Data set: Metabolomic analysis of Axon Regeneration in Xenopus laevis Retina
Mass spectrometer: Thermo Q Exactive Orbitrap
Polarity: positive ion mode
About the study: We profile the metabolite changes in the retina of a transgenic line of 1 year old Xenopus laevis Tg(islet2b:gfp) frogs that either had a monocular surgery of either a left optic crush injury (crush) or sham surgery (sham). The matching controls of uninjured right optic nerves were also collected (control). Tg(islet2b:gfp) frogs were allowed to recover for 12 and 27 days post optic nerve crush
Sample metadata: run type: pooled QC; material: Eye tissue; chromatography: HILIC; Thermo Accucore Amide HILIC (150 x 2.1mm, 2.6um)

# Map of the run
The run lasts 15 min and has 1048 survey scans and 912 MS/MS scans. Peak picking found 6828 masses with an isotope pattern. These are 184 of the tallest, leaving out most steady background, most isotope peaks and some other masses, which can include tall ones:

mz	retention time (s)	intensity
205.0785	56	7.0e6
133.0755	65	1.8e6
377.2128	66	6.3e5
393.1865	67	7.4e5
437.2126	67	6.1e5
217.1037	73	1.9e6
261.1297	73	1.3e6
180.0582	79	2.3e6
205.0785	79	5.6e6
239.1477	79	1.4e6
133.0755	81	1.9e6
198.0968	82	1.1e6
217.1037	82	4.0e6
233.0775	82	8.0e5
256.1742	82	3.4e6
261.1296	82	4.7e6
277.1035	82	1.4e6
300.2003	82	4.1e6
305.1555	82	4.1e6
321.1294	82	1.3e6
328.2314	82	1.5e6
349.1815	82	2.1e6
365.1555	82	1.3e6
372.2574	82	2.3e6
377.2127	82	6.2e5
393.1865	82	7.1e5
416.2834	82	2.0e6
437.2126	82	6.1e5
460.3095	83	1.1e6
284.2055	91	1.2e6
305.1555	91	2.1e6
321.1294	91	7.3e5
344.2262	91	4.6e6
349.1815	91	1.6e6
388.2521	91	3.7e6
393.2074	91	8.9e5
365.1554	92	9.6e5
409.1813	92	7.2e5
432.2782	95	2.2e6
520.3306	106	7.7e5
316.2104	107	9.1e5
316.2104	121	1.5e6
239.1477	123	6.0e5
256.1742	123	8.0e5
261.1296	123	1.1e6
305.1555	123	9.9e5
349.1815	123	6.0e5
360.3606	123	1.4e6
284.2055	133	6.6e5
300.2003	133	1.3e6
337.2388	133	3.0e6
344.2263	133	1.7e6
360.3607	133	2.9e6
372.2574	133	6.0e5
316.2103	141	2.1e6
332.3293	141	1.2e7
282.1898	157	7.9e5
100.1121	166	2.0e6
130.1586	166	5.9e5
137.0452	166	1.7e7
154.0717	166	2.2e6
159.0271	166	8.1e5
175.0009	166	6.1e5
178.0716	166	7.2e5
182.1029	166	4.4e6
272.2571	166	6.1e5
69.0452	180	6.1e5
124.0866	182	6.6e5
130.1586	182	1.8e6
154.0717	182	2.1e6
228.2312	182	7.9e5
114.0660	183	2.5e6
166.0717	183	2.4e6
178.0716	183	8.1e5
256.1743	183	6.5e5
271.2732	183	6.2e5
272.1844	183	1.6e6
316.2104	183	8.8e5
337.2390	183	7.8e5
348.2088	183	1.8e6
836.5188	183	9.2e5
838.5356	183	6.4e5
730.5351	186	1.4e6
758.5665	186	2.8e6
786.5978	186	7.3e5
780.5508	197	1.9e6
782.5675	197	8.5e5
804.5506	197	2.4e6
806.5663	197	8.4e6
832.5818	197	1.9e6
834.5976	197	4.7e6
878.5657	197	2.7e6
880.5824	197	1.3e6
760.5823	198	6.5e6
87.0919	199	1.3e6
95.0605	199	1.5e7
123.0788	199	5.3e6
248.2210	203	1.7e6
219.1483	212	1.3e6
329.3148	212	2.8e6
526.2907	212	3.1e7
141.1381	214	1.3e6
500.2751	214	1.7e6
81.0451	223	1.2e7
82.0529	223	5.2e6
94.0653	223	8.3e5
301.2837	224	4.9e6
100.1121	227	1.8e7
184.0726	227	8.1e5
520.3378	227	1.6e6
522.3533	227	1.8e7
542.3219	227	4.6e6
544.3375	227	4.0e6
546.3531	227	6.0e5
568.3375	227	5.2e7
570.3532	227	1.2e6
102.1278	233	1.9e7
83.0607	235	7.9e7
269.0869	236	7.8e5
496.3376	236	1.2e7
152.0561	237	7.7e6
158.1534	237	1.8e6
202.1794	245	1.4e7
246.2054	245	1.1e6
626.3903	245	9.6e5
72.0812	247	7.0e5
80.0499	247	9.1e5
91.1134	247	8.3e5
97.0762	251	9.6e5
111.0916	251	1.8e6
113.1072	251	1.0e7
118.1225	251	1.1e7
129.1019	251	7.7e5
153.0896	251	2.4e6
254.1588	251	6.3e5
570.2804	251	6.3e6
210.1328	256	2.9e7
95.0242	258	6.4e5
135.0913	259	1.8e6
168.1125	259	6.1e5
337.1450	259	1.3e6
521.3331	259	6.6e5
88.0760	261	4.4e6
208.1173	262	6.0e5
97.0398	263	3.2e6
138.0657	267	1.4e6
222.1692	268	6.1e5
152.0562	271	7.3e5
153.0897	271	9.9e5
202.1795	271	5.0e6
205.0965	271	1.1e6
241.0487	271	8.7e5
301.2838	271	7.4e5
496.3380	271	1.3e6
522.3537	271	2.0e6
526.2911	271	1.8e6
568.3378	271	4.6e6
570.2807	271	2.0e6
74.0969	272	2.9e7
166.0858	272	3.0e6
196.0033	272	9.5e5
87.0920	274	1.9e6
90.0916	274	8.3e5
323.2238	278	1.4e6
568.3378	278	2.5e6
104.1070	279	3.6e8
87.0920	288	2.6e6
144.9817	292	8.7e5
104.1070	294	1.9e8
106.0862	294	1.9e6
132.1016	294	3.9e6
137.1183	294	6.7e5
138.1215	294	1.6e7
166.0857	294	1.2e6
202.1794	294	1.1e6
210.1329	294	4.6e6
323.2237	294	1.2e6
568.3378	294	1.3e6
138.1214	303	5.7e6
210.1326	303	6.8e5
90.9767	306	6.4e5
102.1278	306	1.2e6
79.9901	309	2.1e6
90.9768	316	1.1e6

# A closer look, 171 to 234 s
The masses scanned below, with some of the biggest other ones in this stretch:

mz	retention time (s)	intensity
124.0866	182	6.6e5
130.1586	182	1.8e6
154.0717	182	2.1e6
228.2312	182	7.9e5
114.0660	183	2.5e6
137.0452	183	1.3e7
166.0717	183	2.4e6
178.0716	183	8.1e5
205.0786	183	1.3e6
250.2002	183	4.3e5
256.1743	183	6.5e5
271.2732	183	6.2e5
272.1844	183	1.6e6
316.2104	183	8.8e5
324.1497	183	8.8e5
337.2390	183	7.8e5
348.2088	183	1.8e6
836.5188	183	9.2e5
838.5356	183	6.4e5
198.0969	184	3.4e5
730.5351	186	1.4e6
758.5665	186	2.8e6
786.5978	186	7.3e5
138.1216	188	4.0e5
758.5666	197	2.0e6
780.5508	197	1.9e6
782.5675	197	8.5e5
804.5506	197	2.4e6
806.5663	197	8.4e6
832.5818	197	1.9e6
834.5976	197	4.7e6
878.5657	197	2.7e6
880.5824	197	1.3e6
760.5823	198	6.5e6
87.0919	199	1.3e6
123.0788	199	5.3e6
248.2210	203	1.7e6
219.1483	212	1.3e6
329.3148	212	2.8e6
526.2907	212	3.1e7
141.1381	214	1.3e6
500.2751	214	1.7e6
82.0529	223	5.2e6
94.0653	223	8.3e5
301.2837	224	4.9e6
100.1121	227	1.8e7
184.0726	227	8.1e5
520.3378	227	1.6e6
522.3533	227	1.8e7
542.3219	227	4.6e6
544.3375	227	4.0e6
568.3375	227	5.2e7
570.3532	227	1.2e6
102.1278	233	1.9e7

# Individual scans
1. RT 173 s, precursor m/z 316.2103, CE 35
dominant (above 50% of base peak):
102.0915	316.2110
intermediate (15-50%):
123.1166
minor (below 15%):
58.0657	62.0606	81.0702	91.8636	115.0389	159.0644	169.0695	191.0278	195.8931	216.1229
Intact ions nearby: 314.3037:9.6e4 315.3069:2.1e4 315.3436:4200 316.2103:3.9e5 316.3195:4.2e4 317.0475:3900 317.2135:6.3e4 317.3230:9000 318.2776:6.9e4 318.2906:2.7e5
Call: C16H30NO5+; most likely C16H29NO5 as [M+H]+. No structure assigned.
Peak assignments:
- 58.0657 C3H8N+
- 62.0606 C2H8NO+
- 81.0702 C6H9+
- 102.0915 C5H12NO+
- 115.0389 C5H7O3+
- 123.1166 C9H15+ loss of C7H15NO5
- 159.0644 C7H11O4+ loss of C9H19NO
- 216.1229 C10H18NO4+ loss of C6H12O
- 316.2110 C16H30NO5+ precursor
Possible structures for C16H29NO5 [M+H]+ (probability):
- COC(=O)CCC(=O)OCCN1C(C)(C)CC(O)CC1(C)C (11%)
- CC1(C)CC(OC(=O)CCCC(=O)O)CC(C)(C)N1CCO (in silico) (3%)
- COC(=O)CCC(=O)OC1CC(C)(C)N(CCO)C(C)(C)C1 (in silico) (3%)
- other (83%)

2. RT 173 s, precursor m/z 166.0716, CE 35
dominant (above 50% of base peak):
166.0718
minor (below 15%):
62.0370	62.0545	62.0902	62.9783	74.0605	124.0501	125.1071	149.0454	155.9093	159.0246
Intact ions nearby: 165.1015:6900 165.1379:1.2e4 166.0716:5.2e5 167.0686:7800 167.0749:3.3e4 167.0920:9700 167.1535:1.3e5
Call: Ion formula C6H8N5O+; adduct and structure open. This scan alone may not settle the call.

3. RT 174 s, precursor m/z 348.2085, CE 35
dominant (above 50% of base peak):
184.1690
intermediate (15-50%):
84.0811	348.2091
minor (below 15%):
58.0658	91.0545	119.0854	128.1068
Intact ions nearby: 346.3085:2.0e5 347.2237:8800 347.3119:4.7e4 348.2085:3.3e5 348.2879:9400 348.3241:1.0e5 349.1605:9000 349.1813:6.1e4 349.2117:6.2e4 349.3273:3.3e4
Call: Ranked ion formulas (unconfirmed): C19H30N3OS+, score 0.67. Top candidate: [M+H]+ of C19H29N3OS. Assuming C19H30N3OS+: assigned ions: 184.1690 C11H22NO+, 128.1068 C7H14NO+, 91.0545 C7H7+, 84.0811 C5H10N+, 58.0658 C3H8N+. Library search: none.

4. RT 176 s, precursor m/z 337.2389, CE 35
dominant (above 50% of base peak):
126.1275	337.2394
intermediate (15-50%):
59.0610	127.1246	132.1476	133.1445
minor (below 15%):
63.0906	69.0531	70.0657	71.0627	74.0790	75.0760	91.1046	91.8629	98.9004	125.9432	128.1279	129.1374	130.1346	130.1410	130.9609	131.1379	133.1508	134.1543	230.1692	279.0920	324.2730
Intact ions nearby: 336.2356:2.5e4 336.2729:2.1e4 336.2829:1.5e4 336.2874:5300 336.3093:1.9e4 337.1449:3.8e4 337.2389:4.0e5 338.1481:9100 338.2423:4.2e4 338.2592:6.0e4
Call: Low-mass fragments fit 133.1445 C5H17N4+, 126.1275 C8H16N+. Formula: undetermined. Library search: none.

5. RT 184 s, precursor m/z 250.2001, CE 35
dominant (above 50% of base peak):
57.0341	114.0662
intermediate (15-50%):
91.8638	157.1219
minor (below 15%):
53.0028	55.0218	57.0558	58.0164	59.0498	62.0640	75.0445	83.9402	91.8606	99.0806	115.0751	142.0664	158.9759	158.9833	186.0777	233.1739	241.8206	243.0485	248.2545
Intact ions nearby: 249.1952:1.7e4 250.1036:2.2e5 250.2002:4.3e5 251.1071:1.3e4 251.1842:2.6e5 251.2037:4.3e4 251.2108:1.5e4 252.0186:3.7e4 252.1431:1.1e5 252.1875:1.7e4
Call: Tentative composition C12H28NO4+. This ion alone may not settle the call.

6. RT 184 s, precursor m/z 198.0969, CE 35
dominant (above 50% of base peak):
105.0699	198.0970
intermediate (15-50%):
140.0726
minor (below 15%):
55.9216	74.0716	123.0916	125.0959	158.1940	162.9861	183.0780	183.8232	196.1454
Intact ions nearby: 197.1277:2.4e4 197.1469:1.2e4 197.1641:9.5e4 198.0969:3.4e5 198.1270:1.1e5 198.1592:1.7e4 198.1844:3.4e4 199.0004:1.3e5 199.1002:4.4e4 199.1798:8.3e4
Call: Low-mass fragments fit 74.0716 C2H8N3+. Formula: undetermined. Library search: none.

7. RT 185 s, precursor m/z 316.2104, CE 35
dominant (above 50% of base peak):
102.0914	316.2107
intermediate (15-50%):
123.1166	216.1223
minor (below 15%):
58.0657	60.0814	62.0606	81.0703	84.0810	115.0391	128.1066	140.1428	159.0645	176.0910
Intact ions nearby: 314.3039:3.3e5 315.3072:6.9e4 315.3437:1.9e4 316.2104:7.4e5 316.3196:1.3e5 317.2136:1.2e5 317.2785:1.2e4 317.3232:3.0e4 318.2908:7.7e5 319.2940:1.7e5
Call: [M+H]+ of C16H29NO5; a weak lead is COC(=O)CCC(=O)OCCN1C(C)(C)CC(O)CC1(C)C or something close to it.
Peak assignments:
- 58.0657 C3H8N+
- 62.0606 C2H8NO+
- 81.0703 C6H9+
- 84.0810 C5H10N+
- 102.0914 C5H12NO+
- 115.0391 C5H7O3+
- 123.1166 C9H15+ loss of C7H15NO5
- 128.1066 C7H14NO+ loss of C9H16O4
- 159.0645 C7H11O4+ loss of C9H19NO
- 176.0910 C7H14NO4+ loss of C9H16O
- 216.1223 C10H18NO4+ loss of C6H12O
- 316.2107 C16H30NO5+ precursor
Possible structures for C16H29NO5 [M+H]+ (probability):
- COC(=O)CCC(=O)OCCN1C(C)(C)CC(O)CC1(C)C (16%)
- C=C(CC(=O)OC)OOCCN1C(C)(C)CC(O)CC1(C)C (6%)
- COC(=O)CCC(=O)OCCN1C(C)(C)CCC(O)C1(C)C (5%)
- COC(=O)CCC(=O)OC1CC(C)(C)N(CCO)C(C)(C)C1 (in silico) (3%)
- other (70%)

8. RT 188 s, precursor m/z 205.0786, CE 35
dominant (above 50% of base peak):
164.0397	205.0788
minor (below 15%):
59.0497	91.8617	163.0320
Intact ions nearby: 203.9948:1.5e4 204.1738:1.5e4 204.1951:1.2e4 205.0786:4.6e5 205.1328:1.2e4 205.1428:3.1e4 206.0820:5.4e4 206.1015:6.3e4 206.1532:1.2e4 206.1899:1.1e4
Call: Ion formula C11H13N2S+; adduct and structure open.
Peak assignments:
- 163.0320 C8H7N2S+ loss of C3H6
- 164.0397 C8H8N2S+•
- 205.0788 C11H13N2S+ precursor

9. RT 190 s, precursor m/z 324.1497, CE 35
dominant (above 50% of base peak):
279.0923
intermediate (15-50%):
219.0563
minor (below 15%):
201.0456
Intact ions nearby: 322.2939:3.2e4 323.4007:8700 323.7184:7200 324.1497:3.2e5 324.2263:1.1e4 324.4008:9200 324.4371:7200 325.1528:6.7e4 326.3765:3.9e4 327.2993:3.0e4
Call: Tentative composition C20H23NOP+.
Peak assignments:
- 201.0456 C12H10OP+ loss of C8H13N
- 279.0923 C18H16OP+ loss of C2H7N

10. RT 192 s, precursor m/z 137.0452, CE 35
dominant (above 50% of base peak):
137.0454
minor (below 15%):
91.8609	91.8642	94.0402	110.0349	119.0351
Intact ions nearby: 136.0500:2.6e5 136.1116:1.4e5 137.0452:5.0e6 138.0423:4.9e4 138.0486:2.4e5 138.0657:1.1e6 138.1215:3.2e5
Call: Ion formula C5H5N4O+; adduct and structure open.
Peak assignments:
- 94.0402 C4H4N3+ loss of HNCO
- 110.0349 C4H4N3O+ loss of HCN
- 119.0351 C5H3N4+ loss of H2O
- 137.0454 C5H5N4O+ precursor

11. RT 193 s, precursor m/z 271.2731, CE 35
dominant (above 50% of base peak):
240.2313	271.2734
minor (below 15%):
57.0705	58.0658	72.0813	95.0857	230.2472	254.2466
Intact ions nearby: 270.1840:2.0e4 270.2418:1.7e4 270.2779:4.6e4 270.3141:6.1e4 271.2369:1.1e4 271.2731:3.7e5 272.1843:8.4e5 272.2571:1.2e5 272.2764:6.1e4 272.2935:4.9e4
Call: [M+H]+ of C16H34N2O; a weak lead is N-[3-(methylamino)propyl]dodecanamide, CCCCCCCCCCCC(=O)NCCCNC or something close to it.
Peak assignments:
- 58.0658 C3H8N+
- 72.0813 C4H10N+ loss of C12H25NO
- 230.2472 C14H32NO+ loss of C2H3N
- 240.2313 C15H30NO+ loss of CH5N
- 271.2734 C16H35N2O+ precursor

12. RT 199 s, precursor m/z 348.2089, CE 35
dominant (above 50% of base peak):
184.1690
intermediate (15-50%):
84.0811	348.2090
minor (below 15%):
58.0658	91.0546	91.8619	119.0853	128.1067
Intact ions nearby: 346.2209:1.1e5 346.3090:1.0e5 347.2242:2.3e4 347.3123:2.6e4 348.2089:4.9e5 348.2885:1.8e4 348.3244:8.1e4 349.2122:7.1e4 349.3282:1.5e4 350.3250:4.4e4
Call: Level 4: C19H29N3OS | [M+H]+.
Peak assignments:
- 58.0658 C3H8N+
- 84.0811 C5H10N+
- 91.0546 C7H7+
- 128.1067 C7H14NO+
- 184.1690 C11H22NO+ loss of C8H8N2S
- 348.2090 C19H30N3OS+ precursor

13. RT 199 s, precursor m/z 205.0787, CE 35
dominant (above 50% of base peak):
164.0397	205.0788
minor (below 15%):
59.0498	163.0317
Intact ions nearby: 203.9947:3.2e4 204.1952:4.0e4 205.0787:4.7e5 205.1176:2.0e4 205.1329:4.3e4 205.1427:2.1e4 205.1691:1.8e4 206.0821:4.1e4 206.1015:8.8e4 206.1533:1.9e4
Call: Ion formula C11H13N2S+; adduct and structure open.
Peak assignments:
- 164.0397 C8H8N2S+•
- 205.0788 C11H13N2S+ precursor

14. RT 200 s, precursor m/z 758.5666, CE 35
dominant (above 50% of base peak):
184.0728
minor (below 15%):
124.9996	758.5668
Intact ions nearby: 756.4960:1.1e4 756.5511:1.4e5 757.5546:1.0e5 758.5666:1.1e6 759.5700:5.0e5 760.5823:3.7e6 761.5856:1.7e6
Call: [M+H]+ of PC 34:2, C42H80NO8P.
Peak assignments:
- 124.9996 C2H6O4P+
- 184.0728 C5H15NO4P+
- 758.5668 C42H81NO8P+ precursor

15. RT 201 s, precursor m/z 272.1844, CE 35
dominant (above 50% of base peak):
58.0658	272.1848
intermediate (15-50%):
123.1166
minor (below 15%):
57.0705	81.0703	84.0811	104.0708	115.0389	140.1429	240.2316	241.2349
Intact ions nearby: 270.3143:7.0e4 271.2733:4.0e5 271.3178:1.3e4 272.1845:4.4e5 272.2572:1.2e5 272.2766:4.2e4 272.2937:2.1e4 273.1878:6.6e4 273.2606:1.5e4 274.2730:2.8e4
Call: C14H26NO4+; most likely C14H25NO4 as [M+H]+. No structure assigned. Likely class: Fatty Acyls.
Peak assignments:
- 57.0705 C4H9+
- 58.0658 C3H8N+
- 81.0703 C6H9+ loss of C8H17NO4
- 84.0811 C5H10N+ loss of C9H16O4
- 115.0389 C5H7O3+ loss of C9H19NO
- 123.1166 C9H15+ loss of C5H11NO4
- 140.1429 C9H18N+ loss of C5H8O4
- 272.1848 C14H26NO4+ precursor
Possible structures for C14H25NO4 [M+H]+ (probability):
- COC(=O)CCC(=O)OC1CC(C)(C)NC(C)(C)C1 (25%)
- CC1(C)CC(OC(=O)CCCC(=O)O)CC(C)(C)N1 (23%)
- CC(CC(=O)OC1CC(C)(C)NC(C)(C)C1)C(=O)O (4%)
- other (48%)

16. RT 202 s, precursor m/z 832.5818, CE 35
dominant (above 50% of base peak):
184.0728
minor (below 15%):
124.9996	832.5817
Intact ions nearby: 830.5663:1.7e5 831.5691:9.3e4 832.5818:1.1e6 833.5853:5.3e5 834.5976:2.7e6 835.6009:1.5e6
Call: C48H83NO8P+; most likely C48H82NO8P as [M+H]+. No structure assigned. Likely class: Glycerophospholipids.
Peak assignments:
- 124.9996 C2H6O4P+
- 184.0728 C5H15NO4P+
- 832.5817 C48H83NO8P+ precursor

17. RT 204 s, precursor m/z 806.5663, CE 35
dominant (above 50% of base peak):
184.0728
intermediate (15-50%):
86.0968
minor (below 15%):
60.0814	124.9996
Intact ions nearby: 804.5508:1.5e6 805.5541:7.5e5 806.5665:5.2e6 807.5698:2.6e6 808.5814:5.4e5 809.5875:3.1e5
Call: Lipid: PC 38:6 (C46H80NO8P, [M+H]+). Only the total of carbons and double bonds is known.
Peak assignments:
- 86.0968 C5H12N+
- 124.9996 C2H6O4P+
- 184.0728 C5H15NO4P+

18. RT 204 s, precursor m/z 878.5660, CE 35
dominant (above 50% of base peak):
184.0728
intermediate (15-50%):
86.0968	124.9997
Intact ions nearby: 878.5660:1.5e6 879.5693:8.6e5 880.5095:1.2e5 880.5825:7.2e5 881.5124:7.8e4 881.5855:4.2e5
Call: [M+H]+ of PC 44:12, C52H80NO8P (rule-based lipid annotation).
Peak assignments:
- 86.0968 C5H12N+
- 124.9997 C2H6O4P+
- 184.0728 C5H15NO4P+

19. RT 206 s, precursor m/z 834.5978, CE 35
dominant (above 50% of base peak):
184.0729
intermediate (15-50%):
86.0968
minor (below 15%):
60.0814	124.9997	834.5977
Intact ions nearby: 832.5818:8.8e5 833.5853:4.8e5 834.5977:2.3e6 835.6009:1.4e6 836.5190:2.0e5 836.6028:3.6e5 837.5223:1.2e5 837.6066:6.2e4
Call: PC 40:6, C48H84NO8P, [M+H]+; phosphatidylcholine by its class-specific fragments.
Peak assignments:
- 86.0968 C5H12N+
- 124.9997 C2H6O4P+
- 184.0729 C5H15NO4P+
- 834.5977 C48H85NO8P+ precursor

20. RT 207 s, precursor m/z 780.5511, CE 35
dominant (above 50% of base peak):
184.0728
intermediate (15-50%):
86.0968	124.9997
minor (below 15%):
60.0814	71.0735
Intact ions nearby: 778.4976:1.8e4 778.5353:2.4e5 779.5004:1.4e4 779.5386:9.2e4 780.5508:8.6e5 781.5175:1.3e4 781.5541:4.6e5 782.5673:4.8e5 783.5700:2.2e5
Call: Elutes with scan 14, and the two masses fit one molecule, C42H80NO8P, as [M+H]+ there and [M+Na]+ here. From this scan alone: Ion formula C44H79NO8P+; adduct and structure open.
Peak assignments:
- 60.0814 C3H10N+
- 86.0968 C5H12N+
- 124.9997 C2H6O4P+
- 184.0728 C5H15NO4P+

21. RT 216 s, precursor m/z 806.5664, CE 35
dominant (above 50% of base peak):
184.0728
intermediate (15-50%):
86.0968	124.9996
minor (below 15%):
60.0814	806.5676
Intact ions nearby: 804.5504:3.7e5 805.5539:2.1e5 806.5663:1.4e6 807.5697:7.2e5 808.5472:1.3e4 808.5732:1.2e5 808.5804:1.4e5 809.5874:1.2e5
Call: Fragments are those of a phosphatidylcholine. Mass fits PC 38:6, C46H80NO8P, as [M+H]+. Only the total of carbons and double bonds is known.
Peak assignments:
- 60.0814 C3H10N+
- 86.0968 C5H12N+
- 124.9996 C2H6O4P+
- 184.0728 C5H15NO4P+
- 806.5676 C46H81NO8P+ precursor

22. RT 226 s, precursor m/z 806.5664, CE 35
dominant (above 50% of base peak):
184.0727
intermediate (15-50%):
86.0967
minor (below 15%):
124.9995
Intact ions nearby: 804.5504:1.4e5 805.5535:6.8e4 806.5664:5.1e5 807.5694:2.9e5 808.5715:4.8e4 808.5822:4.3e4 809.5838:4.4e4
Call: Level 3: PC 38:6 | C46H80NO8P | [M+H]+.
Peak assignments:
- 86.0967 C5H12N+
- 124.9995 C2H6O4P+
- 184.0727 C5H15NO4P+

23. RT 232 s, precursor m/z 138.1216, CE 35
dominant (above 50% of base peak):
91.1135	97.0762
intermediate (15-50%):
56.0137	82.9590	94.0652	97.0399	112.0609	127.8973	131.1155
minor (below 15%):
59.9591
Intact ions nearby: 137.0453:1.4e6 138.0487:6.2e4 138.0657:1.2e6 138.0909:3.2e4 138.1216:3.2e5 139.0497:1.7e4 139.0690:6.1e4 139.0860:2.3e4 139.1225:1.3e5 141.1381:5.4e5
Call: Formula: undetermined. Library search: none. The spectrum may be mixed.

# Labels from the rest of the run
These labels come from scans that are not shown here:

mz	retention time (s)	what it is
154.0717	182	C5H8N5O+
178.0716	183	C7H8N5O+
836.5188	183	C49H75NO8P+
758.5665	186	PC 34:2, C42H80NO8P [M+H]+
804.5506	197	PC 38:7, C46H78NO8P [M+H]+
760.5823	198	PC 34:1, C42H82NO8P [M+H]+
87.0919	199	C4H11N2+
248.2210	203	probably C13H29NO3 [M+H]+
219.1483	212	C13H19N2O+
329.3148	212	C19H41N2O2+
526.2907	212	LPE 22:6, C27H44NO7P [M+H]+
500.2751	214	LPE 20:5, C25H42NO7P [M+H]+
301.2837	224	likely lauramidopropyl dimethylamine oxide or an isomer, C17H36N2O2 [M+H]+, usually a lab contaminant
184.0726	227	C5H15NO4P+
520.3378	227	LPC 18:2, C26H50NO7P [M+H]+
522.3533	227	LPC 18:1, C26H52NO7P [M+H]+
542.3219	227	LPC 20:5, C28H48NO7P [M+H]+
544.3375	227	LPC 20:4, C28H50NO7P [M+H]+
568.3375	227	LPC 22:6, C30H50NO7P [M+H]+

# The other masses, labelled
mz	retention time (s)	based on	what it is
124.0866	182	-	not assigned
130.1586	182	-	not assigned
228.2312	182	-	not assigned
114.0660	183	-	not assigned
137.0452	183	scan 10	C5H5N4O+
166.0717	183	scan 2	probably C6H8N5O+
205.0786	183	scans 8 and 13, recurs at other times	C11H13N2S+ (perhaps background, or a peak's tail)
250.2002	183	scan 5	tentatively C12H28NO4+
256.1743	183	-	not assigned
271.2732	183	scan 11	tentatively N-[3-(methylamino)propyl]dodecanamide or an isomer, C16H34N2O [M+H]+, usually a lab contaminant
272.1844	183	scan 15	probably C14H25NO4 [M+H]+
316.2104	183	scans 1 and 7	tentatively COC(=O)CCC(=O)OCCN1C(C)(C)CC(O)CC1(C)C or an isomer, C16H29NO5 [M+H]+, usually a lab contaminant
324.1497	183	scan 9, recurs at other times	tentatively C20H23NOP+ (perhaps background, or a peak's tail)
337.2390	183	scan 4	not assigned
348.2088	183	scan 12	probably C19H29N3OS [M+H]+
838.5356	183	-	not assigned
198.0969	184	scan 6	not assigned
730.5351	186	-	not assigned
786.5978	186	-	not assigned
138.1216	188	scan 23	not assigned
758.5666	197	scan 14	PC 34:2, C42H80NO8P [M+H]+
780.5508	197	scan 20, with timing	C44H79NO8P+, though it may just be [M+Na]+ of the molecule that gives 758.5666 (PC 34:2)
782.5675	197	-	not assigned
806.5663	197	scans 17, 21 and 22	PC 38:6, C46H80NO8P [M+H]+
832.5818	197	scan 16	probably C48H82NO8P [M+H]+
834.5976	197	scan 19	PC 40:6, C48H84NO8P [M+H]+
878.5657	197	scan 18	PC 44:12, C52H80NO8P [M+H]+
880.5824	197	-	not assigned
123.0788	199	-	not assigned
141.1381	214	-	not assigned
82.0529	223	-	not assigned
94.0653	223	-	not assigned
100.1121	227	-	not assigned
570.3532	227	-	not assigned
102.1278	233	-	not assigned